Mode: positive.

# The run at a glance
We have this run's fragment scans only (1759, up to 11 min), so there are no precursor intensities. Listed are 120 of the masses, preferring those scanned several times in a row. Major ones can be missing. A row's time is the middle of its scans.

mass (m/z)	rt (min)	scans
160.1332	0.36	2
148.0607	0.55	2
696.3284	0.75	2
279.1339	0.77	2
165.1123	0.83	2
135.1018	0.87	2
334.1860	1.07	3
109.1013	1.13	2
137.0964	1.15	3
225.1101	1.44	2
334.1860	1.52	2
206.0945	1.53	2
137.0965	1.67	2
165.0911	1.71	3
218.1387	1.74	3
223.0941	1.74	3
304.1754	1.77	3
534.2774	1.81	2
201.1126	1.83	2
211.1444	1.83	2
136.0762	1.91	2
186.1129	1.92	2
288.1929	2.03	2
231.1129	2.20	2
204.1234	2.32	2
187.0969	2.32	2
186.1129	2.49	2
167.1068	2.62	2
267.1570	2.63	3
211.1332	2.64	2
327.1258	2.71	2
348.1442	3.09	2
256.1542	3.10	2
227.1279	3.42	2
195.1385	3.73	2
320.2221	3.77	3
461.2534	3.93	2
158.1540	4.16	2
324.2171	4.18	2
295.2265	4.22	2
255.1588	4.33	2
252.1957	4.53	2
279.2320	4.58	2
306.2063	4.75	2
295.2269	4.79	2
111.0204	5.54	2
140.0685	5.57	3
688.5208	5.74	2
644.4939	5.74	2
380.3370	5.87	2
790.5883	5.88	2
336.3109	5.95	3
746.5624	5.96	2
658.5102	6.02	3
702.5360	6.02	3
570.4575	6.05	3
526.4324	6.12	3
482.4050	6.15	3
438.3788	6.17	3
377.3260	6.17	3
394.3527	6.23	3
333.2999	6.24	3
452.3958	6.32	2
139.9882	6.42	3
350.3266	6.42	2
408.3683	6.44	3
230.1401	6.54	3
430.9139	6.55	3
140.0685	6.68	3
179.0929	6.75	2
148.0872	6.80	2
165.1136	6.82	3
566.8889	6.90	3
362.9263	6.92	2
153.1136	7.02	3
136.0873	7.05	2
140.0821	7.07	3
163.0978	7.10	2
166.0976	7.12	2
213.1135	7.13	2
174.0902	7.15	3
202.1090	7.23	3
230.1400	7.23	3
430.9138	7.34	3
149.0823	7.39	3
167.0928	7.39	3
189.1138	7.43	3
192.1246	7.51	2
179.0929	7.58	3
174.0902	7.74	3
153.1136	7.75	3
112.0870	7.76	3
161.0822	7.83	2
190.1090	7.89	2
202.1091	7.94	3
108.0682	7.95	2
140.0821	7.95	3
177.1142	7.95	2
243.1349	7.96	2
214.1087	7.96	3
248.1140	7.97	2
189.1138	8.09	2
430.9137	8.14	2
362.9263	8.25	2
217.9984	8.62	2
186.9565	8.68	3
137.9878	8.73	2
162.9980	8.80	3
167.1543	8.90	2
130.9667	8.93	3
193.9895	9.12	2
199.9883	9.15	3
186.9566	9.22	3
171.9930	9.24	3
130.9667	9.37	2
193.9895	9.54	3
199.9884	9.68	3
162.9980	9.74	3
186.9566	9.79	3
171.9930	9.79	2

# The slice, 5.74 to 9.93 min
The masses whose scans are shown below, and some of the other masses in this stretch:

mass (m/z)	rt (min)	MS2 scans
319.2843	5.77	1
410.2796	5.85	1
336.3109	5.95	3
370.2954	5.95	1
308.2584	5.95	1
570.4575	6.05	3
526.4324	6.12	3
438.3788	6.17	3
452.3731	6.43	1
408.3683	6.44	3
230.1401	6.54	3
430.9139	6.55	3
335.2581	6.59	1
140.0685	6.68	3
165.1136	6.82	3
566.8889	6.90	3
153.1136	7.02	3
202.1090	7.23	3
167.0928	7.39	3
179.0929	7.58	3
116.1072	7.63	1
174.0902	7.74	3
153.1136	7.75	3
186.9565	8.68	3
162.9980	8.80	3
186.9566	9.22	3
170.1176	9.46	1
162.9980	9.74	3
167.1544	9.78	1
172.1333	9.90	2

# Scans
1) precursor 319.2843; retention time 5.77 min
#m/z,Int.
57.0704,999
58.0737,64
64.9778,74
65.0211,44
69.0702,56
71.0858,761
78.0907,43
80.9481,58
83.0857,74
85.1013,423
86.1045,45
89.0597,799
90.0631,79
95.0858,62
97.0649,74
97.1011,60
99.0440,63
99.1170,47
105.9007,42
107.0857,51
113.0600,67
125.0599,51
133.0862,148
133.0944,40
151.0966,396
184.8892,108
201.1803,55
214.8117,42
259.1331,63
Level 3: C18H38O4 | [M+H]+ | Triethylene Glycol Monododecyl Ether or isomer | CCCCCCCCCCCCOCCOCCOCCO Branching and double-bond position are not determined by this spectrum.

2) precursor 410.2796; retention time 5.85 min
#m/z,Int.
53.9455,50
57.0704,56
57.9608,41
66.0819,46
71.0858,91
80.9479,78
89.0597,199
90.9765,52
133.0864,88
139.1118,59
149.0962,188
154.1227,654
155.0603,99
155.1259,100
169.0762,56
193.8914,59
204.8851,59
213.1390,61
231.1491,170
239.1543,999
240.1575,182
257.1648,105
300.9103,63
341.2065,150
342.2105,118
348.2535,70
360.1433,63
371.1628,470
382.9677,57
Best ion formula, uncertain: C25H36N3O2+.

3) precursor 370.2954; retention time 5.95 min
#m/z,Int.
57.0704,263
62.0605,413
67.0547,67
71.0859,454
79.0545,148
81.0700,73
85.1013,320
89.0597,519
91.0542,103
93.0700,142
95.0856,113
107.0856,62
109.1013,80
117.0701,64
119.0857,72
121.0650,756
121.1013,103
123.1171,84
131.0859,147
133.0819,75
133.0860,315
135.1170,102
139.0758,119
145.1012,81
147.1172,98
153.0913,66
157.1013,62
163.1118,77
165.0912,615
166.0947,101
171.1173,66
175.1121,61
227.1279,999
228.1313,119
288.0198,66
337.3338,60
Ion formula C21H40NO4+; adduct and structure open. Likely class: Phenol ethers.

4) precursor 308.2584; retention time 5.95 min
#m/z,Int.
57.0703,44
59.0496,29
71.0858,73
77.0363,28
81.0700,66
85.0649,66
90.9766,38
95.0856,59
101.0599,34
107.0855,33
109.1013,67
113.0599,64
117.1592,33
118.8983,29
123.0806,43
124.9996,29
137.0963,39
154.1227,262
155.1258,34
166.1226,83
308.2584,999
Ion formula C19H34NO2+; adduct and structure open.

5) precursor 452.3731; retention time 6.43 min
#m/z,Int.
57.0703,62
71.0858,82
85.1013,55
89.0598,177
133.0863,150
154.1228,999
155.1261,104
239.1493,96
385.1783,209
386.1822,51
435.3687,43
Fragments with one fitting formula: 154.1228 C9H16NO+, 133.0863 C6H13O3+, 89.0598 C4H9O2+, 71.0858 C5H11+, 57.0703 C4H9+.

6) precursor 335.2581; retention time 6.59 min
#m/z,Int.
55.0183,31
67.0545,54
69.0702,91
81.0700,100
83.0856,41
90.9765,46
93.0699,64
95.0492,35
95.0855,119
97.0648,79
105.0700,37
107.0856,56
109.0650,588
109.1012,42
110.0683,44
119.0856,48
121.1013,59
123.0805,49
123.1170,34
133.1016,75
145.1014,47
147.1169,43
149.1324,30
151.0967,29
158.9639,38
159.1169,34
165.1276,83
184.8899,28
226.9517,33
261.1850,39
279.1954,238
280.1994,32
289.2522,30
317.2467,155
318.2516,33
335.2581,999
Ion formula C21H35O3+; adduct and structure open.

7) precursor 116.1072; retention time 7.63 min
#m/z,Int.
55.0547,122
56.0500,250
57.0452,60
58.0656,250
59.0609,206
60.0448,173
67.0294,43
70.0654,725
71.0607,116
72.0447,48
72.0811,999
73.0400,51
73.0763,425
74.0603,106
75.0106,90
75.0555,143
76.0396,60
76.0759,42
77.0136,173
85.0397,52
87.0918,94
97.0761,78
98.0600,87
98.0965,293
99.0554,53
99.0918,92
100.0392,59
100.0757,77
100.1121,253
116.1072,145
Ion formula C6H14NO+; adduct and structure open.

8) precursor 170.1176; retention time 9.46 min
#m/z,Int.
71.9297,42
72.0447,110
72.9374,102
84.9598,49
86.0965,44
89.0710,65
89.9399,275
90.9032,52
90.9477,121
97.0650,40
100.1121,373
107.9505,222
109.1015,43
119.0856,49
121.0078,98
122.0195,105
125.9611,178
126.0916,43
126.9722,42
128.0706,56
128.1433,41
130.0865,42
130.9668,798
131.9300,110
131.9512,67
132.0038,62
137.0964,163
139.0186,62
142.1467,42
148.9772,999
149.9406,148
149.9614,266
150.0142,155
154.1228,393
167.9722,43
Best ion formula, uncertain: C9H16NO2+. Much of the strong signal is not assigned to this ion.

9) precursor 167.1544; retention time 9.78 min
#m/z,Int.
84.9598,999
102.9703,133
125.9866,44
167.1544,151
Best ion formula, uncertain: C10H19N2+. The call may need more than this one scan. Much of the strong signal is not assigned to this ion.

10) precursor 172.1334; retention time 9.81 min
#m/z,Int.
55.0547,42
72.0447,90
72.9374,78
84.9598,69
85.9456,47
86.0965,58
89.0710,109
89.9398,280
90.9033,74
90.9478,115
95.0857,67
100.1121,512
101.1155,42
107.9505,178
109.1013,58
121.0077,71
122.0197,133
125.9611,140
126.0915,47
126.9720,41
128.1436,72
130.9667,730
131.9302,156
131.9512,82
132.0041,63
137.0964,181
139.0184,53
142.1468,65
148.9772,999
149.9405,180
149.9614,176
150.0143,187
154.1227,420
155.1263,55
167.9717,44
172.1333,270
Ion formula C9H18NO2+; adduct and structure open. Much of the strong signal is not assigned to this ion.

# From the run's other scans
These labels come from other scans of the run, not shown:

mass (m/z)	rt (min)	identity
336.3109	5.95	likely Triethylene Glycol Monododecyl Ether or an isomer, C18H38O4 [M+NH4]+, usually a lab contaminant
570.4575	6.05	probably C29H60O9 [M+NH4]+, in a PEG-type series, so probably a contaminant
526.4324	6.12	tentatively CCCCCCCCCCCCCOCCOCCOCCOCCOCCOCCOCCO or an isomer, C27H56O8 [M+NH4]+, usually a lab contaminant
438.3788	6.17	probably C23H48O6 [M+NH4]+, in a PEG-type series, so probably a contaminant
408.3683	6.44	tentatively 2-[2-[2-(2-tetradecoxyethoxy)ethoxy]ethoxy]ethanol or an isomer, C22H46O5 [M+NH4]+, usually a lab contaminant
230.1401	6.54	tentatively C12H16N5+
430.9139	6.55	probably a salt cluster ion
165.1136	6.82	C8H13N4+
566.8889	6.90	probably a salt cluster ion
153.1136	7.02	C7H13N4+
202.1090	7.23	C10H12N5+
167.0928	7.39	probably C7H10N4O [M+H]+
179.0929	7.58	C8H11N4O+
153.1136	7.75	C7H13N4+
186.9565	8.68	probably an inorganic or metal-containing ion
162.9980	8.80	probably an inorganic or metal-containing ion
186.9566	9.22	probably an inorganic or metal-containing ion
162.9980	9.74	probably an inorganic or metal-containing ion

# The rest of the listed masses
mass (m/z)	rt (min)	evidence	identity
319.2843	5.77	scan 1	tentatively Triethylene Glycol Monododecyl Ether or an isomer, C18H38O4 [M+H]+, usually a lab contaminant
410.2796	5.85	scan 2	tentatively C25H36N3O2+
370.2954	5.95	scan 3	C21H40NO4+
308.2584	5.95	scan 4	C19H34NO2+
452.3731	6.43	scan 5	not assigned
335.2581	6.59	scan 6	C21H35O3+
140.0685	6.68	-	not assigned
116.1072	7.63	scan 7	C6H14NO+
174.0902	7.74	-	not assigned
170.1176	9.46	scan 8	tentatively C9H16NO2+ (the spectrum may be mixed)
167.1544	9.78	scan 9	tentatively C10H19N2+ (the spectrum may be mixed)
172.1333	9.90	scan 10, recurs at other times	probably C9H18NO2+ (the spectrum may be mixed) (perhaps background, or a peak's tail)